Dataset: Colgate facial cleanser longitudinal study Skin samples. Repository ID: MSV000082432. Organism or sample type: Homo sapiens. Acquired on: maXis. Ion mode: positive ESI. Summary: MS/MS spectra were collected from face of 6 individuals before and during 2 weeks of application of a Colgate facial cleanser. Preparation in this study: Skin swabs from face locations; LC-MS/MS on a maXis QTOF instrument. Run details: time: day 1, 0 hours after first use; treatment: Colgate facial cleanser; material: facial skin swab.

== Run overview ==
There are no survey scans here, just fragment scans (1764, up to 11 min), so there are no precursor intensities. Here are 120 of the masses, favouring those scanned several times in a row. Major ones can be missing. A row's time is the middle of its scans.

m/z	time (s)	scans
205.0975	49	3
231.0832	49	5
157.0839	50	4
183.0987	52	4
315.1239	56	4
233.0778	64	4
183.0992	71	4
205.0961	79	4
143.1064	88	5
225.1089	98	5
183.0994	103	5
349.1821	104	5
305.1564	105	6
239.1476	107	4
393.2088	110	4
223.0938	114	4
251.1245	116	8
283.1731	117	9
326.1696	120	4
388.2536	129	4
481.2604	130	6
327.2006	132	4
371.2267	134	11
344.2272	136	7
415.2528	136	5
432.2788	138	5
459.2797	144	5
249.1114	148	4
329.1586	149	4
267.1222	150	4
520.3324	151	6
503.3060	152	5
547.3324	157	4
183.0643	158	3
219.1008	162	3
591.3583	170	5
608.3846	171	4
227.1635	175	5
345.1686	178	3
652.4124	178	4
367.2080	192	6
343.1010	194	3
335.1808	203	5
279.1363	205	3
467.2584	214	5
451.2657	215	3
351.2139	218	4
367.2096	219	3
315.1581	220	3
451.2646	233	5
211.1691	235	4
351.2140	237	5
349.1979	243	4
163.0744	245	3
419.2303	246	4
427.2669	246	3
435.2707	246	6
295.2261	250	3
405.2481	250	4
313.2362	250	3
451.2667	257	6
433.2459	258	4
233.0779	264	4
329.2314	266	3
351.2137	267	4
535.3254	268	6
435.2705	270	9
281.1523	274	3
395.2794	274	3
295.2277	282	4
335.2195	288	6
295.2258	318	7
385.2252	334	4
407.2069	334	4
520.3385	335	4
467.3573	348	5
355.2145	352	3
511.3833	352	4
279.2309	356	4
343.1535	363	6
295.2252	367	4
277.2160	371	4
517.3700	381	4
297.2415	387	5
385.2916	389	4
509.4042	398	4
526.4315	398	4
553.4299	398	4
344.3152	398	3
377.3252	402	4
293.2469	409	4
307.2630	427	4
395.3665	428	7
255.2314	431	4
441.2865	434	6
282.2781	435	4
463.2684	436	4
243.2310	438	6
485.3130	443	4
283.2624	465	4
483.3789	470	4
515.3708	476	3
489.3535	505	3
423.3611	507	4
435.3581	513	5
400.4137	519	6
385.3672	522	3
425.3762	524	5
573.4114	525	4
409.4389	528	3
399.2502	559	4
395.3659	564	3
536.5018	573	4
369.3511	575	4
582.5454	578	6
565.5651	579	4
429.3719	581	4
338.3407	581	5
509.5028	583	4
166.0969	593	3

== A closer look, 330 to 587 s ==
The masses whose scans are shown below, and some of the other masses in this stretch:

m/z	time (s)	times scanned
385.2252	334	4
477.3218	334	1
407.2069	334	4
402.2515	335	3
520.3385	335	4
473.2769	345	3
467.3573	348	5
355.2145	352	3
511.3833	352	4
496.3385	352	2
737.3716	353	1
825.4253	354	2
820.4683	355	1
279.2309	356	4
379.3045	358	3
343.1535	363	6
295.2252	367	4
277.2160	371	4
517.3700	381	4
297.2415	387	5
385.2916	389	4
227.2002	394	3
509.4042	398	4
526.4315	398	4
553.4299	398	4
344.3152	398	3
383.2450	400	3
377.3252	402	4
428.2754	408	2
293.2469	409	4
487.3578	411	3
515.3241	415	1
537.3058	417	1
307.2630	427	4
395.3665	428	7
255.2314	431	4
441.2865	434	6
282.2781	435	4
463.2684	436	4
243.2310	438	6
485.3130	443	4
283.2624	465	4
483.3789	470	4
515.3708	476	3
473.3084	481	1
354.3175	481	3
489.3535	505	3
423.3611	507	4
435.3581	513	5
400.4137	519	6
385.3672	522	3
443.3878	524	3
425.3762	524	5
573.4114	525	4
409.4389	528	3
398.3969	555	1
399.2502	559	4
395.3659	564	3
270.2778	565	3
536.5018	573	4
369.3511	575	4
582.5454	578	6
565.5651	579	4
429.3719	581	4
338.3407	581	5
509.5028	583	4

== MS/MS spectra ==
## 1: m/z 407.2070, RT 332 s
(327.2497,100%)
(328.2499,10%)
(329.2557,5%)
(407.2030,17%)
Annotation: C17H36NaO7S+; most likely C17H36O7S as [M+Na]+. No structure assigned. Likely class: Organic sulfuric acids and derivatives.
Fragment ions: m/z 407.2030 precursor | m/z 327.2497 C17H36NaO4+ loss of SO3
Ranked candidates for C17H36O7S [M+Na]+: 2-[2-(2-undecoxyethoxy)ethoxy]ethyl hydrogen sulfate, CCCCCCCCCCCOCCOCCOCCOS(=O)(=O)O (0.46) | none of these (0.54)

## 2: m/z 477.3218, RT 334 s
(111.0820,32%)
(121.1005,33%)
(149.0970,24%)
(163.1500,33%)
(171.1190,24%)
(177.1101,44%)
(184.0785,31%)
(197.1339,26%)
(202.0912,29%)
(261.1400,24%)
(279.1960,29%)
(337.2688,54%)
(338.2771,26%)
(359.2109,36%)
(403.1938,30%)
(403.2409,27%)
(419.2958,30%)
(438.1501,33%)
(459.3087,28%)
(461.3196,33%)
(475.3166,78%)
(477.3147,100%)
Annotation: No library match. Formula: undetermined. Mass differences fit H2O to 459.3087. Fragments with one fitting formula: 149.0970 C10H13O+.

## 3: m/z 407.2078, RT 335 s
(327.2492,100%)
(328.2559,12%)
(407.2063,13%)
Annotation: C17H36NaO7S+; most likely C17H36O7S as [M+Na]+. No structure assigned.
Fragment ions: m/z 407.2063 precursor | m/z 327.2492 C17H36NaO4+ loss of SO3
Ranked candidates for C17H36O7S [M+Na]+: 2-[2-(2-undecoxyethoxy)ethoxy]ethyl hydrogen sulfate, CCCCCCCCCCCOCCOCCOCCOS(=O)(=O)O (0.46) | none of these (0.54)

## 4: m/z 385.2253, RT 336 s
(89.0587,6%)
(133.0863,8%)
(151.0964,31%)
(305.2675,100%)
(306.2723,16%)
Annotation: Appears at about the same time as scan 1, and together they fit one molecule, C17H36O7S, as [M+Na]+ there and [M+H]+ here. [M+H]+ of C17H36O7S; a weak lead is 2-[2-(2-undecoxyethoxy)ethoxy]ethyl hydrogen sulfate, CCCCCCCCCCCOCCOCCOCCOS(=O)(=O)O or something close to it. Likely class: Organic sulfuric acids and derivatives.
Fragment ions: m/z 305.2675 C17H37O4+ loss of SO3 | m/z 151.0964 C6H15O4+ | m/z 133.0863 C6H13O3+ | m/z 89.0587 C4H9O2+

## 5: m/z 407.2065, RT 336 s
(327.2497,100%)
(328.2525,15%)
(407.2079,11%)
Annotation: Comes out with scan 4, and the two masses fit one molecule, C17H36O7S, as [M+H]+ there and [M+Na]+ here. The ion is then C17H36NaO7S+.
Fragment ions: m/z 407.2079 precursor | m/z 327.2497 C17H36NaO4+ loss of SO3
Ranked candidates for C17H36O7S [M+Na]+: 2-[2-(2-undecoxyethoxy)ethoxy]ethyl hydrogen sulfate, CCCCCCCCCCCOCCOCCOCCOS(=O)(=O)O (0.46) | none of these (0.54)

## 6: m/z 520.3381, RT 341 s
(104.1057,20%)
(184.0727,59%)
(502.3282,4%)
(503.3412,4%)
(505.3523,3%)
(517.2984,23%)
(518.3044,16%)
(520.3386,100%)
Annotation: Level 3: LPC 18:2 | C26H50NO7P | [M+H]+.
Fragment ions: m/z 520.3386 precursor | m/z 502.3282 C26H49NO6P+ loss of H2O | m/z 184.0727 C5H15NO4P+ | m/z 104.1057 C5H14NO+

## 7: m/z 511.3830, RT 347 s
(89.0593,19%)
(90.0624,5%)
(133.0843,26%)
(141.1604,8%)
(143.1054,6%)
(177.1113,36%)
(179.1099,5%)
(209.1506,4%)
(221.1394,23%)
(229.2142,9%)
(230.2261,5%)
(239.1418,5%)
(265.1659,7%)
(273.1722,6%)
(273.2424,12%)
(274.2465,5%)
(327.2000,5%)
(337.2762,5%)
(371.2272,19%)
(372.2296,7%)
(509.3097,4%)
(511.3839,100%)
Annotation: C26H55O9+; most likely C26H54O9 as [M+H]+. No structure assigned. Likely class: Organooxygen compounds.
Fragment ions: m/z 511.3839 precursor | m/z 371.2272 C16H35O9+ loss of C10H20 | m/z 327.2000 C14H31O8+ loss of C12H24O | m/z 273.2424 C16H33O3+ | m/z 265.1659 C12H25O6+ | m/z 239.1418 C17H19O+ | m/z 229.2142 C14H29O2+ | m/z 221.1394 C10H21O5+ | m/z 177.1113 C8H17O4+ | m/z 143.1054 C8H15O2+ | m/z 89.0593 C4H9O2+
Ranked candidates for C26H54O9 [M+H]+: CCCCCCCCCCOCCOCCOCCOCCOCCOCCOCCOCCO (0.26) | none of these (0.74)

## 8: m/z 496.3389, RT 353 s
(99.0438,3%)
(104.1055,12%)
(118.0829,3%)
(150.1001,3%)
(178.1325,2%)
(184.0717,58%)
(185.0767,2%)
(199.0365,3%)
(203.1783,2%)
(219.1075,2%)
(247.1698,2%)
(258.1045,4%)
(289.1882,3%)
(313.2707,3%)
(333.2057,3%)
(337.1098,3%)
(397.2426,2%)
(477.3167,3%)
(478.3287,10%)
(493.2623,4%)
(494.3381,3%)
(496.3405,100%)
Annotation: [M+H]+ of LPC 16:0, C24H50NO7P (rule-based lipid annotation).
Fragment ions: m/z 478.3287 C24H49NO6P+ loss of H2O | m/z 313.2707 C19H37O3+ loss of C5H14NO4P | m/z 247.1698 C16H23O2+ | m/z 203.1783 C15H23+ | m/z 199.0365 C5H12O6P+ | m/z 184.0717 C5H15NO4P+ | m/z 104.1055 C5H14NO+ | m/z 99.0438 C5H7O2+

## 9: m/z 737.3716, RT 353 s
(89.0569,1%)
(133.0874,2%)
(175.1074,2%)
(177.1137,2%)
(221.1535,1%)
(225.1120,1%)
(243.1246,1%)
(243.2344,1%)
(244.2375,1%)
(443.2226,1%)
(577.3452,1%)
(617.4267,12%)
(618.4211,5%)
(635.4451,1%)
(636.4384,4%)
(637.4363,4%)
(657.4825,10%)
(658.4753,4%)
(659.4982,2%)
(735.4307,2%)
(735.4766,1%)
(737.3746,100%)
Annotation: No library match. Formula: undetermined.

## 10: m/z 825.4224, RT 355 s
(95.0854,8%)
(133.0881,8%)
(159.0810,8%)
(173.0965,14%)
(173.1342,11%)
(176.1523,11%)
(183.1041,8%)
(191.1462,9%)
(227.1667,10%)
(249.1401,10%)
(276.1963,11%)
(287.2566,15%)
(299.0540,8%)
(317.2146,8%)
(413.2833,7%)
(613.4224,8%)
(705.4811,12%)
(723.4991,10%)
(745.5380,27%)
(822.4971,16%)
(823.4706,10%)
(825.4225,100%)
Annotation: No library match. Formula: undetermined. Fragments with one fitting formula: 95.0854 C7H11+.

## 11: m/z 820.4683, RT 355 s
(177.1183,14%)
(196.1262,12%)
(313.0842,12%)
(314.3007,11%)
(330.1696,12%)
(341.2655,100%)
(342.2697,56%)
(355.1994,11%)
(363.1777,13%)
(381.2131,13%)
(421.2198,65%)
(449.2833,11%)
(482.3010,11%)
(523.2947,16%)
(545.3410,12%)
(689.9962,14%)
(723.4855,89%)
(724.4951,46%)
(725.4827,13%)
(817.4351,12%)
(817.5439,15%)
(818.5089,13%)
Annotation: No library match. Formula: undetermined.

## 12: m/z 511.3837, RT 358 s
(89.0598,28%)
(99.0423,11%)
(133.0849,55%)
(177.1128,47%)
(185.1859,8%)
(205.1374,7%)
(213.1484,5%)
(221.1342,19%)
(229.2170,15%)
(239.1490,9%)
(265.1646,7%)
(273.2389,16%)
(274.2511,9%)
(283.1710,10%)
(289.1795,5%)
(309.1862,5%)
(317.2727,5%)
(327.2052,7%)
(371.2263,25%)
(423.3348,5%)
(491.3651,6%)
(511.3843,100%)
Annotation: C26H55O9+; most likely C26H54O9 as [M+H]+. No structure assigned. Likely class: Organooxygen compounds.
Fragment ions: m/z 511.3843 precursor | m/z 371.2263 C16H35O9+ loss of C10H20 | m/z 265.1646 C12H25O6+ | m/z 239.1490 C10H23O6+ | m/z 229.2170 C14H29O2+ | m/z 213.1484 C12H21O3+ | m/z 177.1128 C8H17O4+ | m/z 133.0849 C6H13O3+ | m/z 89.0598 C4H9O2+
Ranked candidates for C26H54O9 [M+H]+: CCCCCCCCCCOCCOCCOCCOCCOCCOCCOCCOCCO (0.27) | none of these (0.73)

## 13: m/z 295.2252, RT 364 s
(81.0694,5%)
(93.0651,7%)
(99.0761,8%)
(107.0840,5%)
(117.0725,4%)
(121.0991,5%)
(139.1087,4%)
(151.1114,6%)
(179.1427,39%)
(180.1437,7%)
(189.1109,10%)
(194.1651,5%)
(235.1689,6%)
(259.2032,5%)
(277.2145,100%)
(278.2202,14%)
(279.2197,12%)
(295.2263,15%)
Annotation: C18H31O3+; most likely C18H30O3 as [M+H]+. No structure assigned.
Fragment ions: m/z 295.2263 precursor | m/z 277.2145 C18H29O2+ loss of H2O | m/z 259.2032 C18H27O+ loss of 2 H2O | m/z 235.1689 C15H23O2+ loss of C3H8O | m/z 179.1427 C12H19O+ loss of C6H12O2 | m/z 151.1114 C10H15O+ loss of C8H16O2 | m/z 107.0840 C8H11+ loss of C10H20O3 | m/z 81.0694 C6H9+

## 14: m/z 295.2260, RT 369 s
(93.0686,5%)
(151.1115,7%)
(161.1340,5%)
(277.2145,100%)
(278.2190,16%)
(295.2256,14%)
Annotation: C18H31O3+; most likely C18H30O3 as [M+H]+. No structure assigned.
Fragment ions: m/z 295.2256 precursor | m/z 277.2145 C18H29O2+ loss of H2O | m/z 151.1115 C10H15O+ loss of C8H16O2 | m/z 93.0686 C7H9+

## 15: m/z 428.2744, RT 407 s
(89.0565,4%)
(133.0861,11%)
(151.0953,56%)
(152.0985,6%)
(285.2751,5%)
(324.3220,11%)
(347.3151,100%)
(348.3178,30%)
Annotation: [M+H]+ of C20H42O7S; a weak lead is 2-[2-(2-tetradecoxyethoxy)ethoxy]ethyl hydrogen sulfate, CCCCCCCCCCCCCCOCCOCCOCCOS(=O)(=O)O or something close to it. Likely class: Organic sulfuric acids and derivatives. What was isolated is the M+1 isotope of that ion.

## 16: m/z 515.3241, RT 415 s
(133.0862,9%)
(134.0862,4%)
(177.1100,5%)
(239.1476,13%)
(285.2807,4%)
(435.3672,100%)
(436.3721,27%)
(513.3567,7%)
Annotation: [M+H]+ of C24H50O9S; a weak lead is CCCCCCCCCCCCCCOCCOCCOCCOCCOCCOS(=O)(=O)O or something close to it. Likely class: Organic sulfuric acids and derivatives.
Fragment ions: m/z 435.3672 C24H51O6+ loss of SO3 | m/z 285.2807 C18H37O2+ | m/z 133.0862 C6H13O3+

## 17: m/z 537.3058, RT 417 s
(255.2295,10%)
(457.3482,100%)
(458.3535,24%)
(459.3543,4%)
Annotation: Elutes with scan 16, and the two masses fit one molecule, C24H50O9S, as [M+H]+ there and [M+Na]+ here. [M+Na]+ of C24H50O9S; a weak lead is CCCCCCCCCCCCCCOCCOCCOCCOCCOCCOS(=O)(=O)O or something close to it.
Fragment ions: m/z 457.3482 C24H50NaO6+ loss of SO3 | m/z 255.2295 C16H31O2+

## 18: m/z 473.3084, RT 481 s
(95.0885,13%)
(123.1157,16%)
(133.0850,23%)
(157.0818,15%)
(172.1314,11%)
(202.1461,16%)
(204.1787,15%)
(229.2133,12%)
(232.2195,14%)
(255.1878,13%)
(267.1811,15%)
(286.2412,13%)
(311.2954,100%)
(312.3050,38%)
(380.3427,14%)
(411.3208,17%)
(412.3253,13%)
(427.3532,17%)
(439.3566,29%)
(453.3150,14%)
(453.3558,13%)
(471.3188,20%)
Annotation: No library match. Formula: undetermined.

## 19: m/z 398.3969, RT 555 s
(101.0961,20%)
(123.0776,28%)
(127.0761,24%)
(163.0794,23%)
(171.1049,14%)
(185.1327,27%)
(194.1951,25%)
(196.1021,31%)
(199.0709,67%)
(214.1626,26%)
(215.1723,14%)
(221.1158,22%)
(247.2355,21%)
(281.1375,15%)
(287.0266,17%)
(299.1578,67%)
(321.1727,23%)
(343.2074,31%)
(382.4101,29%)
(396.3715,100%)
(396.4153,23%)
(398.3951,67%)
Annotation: Best ion formula, uncertain: C25H52NO2+. This scan alone may not settle the call. Much of the strong signal is not assigned to this ion.

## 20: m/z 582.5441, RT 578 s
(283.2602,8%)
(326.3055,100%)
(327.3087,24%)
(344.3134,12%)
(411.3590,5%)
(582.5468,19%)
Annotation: Composition C36H72NO4+; not identified further. This scan alone may not settle the call.
Fragment ions: m/z 582.5468 precursor | m/z 344.3134 C20H42NO3+ | m/z 326.3055 C20H40NO2+

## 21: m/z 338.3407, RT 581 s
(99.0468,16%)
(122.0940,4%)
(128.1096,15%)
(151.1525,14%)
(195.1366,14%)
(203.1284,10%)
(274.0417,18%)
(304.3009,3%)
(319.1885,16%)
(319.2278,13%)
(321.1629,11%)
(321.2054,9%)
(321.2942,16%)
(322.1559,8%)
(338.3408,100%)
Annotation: Best ion formula, uncertain: C22H44NO+. This scan alone may not settle the call.

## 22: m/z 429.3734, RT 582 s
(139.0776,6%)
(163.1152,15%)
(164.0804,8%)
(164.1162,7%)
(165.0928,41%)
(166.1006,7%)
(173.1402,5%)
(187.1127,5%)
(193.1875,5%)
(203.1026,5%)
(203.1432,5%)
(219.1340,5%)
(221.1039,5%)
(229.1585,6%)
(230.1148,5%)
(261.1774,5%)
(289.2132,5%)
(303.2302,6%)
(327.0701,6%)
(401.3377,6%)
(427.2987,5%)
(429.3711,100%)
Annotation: Composition C29H49O2+; not identified further. This scan alone may not settle the call.

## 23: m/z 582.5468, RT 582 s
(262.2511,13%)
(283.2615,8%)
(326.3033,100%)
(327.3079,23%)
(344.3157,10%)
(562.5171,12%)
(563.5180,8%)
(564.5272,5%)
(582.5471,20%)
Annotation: Composition C36H72NO4+; not identified further. This scan alone may not settle the call.
Fragment ions: m/z 582.5471 precursor | m/z 344.3157 C20H42NO3+ | m/z 326.3033 C20H40NO2+ | m/z 283.2615 C18H35O2+ | m/z 262.2511 C18H32N+

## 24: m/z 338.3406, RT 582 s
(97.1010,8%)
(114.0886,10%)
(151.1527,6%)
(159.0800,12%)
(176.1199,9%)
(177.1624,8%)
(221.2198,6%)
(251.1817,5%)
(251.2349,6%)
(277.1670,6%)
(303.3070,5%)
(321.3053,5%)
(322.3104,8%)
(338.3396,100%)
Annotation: Best ion formula, uncertain: C22H44NO+.

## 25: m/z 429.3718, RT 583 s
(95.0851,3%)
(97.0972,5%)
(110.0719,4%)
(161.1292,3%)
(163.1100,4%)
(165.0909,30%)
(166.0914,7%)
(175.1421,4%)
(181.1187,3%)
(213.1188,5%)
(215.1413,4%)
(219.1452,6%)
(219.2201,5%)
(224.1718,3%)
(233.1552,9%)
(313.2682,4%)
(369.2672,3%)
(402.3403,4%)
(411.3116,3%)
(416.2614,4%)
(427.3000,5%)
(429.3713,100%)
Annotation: Best ion formula, uncertain: C29H49O2+.

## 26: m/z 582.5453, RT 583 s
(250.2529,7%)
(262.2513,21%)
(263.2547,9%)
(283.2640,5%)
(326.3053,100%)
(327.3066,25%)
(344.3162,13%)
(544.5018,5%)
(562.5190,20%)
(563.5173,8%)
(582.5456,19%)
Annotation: Composition C36H72NO4+; not identified further. This scan alone may not settle the call.
Fragment ions: m/z 582.5456 precursor | m/z 344.3162 C20H42NO3+ | m/z 326.3053 C20H40NO2+ | m/z 283.2640 C18H35O2+ | m/z 262.2513 C18H32N+ | m/z 250.2529 C17H32N+

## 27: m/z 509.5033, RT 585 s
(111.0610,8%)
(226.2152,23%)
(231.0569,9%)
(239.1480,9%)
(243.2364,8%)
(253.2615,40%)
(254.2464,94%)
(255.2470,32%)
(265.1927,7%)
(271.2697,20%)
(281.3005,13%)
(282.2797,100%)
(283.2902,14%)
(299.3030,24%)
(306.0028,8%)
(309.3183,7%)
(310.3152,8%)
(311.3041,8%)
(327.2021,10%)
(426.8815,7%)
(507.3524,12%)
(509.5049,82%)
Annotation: Best ion formula, uncertain: C32H65N2O2+. This scan alone may not settle the call.
Fragment ions: m/z 509.5049 precursor | m/z 311.3041 C19H39N2O+ loss of C13H26O | m/z 299.3030 C18H39N2O+ | m/z 282.2797 C18H36NO+ | m/z 254.2464 C16H32NO+ | m/z 253.2615 C16H33N2+ | m/z 226.2152 C14H28NO+
Ranked candidates for C32H64N2O2 [M+H]+: N-[2-(tetradecanoylamino)ethyl]hexadecanamide, CCCCCCCCCCCCCCCC(=O)NCCNC(=O)CCCCCCCCCCCCC (0.10) | none of these (0.90)

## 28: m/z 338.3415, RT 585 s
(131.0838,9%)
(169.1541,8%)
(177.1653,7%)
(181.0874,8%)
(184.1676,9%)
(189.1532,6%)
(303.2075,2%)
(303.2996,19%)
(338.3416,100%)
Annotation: Composition C22H44NO+; not identified further. This scan alone may not settle the call.

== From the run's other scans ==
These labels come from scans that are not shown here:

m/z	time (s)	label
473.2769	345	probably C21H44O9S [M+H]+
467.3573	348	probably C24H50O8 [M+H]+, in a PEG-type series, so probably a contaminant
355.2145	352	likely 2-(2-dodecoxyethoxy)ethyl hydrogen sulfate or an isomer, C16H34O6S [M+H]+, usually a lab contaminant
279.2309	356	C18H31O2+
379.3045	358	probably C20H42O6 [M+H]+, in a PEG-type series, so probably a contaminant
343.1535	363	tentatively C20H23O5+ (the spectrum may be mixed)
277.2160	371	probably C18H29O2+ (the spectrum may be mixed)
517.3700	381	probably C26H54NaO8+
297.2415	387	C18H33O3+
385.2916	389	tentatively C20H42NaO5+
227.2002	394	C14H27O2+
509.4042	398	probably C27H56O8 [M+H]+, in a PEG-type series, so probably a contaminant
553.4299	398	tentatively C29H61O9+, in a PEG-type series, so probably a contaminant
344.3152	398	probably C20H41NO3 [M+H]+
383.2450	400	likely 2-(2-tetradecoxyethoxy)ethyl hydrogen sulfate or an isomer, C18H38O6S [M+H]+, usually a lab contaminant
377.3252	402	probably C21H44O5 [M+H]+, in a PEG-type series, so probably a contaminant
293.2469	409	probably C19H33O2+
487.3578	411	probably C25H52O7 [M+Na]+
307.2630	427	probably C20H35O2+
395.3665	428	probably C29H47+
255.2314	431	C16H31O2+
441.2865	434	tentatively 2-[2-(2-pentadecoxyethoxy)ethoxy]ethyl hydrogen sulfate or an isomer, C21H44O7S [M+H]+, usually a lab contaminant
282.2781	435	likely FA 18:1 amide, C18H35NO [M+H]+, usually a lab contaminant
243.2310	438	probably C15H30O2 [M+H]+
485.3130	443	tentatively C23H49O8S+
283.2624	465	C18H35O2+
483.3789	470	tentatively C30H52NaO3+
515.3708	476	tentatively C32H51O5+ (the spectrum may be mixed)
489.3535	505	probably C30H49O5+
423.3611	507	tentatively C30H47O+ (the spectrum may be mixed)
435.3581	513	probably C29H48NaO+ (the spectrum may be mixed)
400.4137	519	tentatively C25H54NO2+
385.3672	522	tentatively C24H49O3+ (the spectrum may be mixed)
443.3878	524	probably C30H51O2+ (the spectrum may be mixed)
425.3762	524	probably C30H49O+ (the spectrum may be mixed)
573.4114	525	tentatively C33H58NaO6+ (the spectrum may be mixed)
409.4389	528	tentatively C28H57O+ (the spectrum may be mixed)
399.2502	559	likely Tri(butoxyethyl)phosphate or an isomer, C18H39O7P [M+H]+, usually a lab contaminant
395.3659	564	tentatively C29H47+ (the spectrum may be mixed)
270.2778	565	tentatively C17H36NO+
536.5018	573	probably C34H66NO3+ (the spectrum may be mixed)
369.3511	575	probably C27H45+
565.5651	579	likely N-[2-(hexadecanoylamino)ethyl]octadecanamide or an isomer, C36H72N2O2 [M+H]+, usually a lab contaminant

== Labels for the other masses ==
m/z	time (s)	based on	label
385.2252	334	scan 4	tentatively 2-[2-(2-undecoxyethoxy)ethoxy]ethyl hydrogen sulfate or an isomer, C17H36O7S [M+H]+, usually a lab contaminant
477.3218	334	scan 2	no label
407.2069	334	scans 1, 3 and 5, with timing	probably [M+Na]+ of the molecule that gives 385.2252 (C17H36O7S), usually a lab contaminant
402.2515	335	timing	probably [M+NH4]+ of the molecule that gives 385.2252 (C17H36O7S), usually a lab contaminant
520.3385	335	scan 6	LPC 18:2, C26H50NO7P [M+H]+
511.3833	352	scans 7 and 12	probably C26H54O9 [M+H]+, in a PEG-type series, so probably a contaminant
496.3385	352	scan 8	LPC 16:0, C24H50NO7P [M+H]+
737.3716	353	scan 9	no label
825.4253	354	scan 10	no label
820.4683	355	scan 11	no label
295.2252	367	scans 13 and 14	probably C18H30O3 [M+H]+
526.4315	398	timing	probably [M+NH4]+ of the molecule that gives 509.4042 (C27H56O8), in a PEG-type series, so probably a contaminant
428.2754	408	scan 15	perhaps an isotope peak of C20H43O7S+
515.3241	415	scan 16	tentatively CCCCCCCCCCCCCCOCCOCCOCCOCCOCCOS(=O)(=O)O or an isomer, C24H50O9S [M+H]+, usually a lab contaminant
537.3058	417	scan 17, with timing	probably [M+Na]+ of the molecule that gives 515.3241 (tentatively CCCCCCCCCCCCCCOCCOCCOCCOCCOCCOS(=O)(=O)O or an isomer), usually a lab contaminant
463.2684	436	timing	probably [M+Na]+ of the molecule that gives 441.2865 (C21H44O7S), usually a lab contaminant
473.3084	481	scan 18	no label
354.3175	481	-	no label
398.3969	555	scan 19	tentatively C25H52NO2+ (the spectrum may be mixed)
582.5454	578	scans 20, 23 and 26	probably C36H72NO4+
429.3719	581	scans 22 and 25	probably C29H49O2+
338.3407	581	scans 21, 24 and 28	tentatively C22H44NO+
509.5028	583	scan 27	tentatively C32H65N2O2+

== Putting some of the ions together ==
- At 334 s, 3 masses probably come from one molecule, tentatively 2-[2-(2-undecoxyethoxy)ethoxy]ethyl hydrogen sulfate or an isomer (C17H36O7S), usually a lab contaminant: 385.2252 [M+H]+, 407.2069 [M+Na]+ and 402.2515 [M+NH4]+.
- At 398 s, 2 masses probably come from one molecule, C27H56O8, in a PEG-type series, so probably a contaminant: 509.4042 [M+H]+ and 526.4315 [M+NH4]+.
- At 415 s, 2 masses probably come from one molecule, tentatively CCCCCCCCCCCCCCOCCOCCOCCOCCOCCOS(=O)(=O)O or an isomer (C24H50O9S), usually a lab contaminant: 515.3241 [M+H]+ and 537.3058 [M+Na]+.
- At 434 s, 2 masses probably come from one molecule, tentatively 2-[2-(2-pentadecoxyethoxy)ethoxy]ethyl hydrogen sulfate or an isomer (C21H44O7S), usually a lab contaminant: 441.2865 [M+H]+ and 463.2684 [M+Na]+.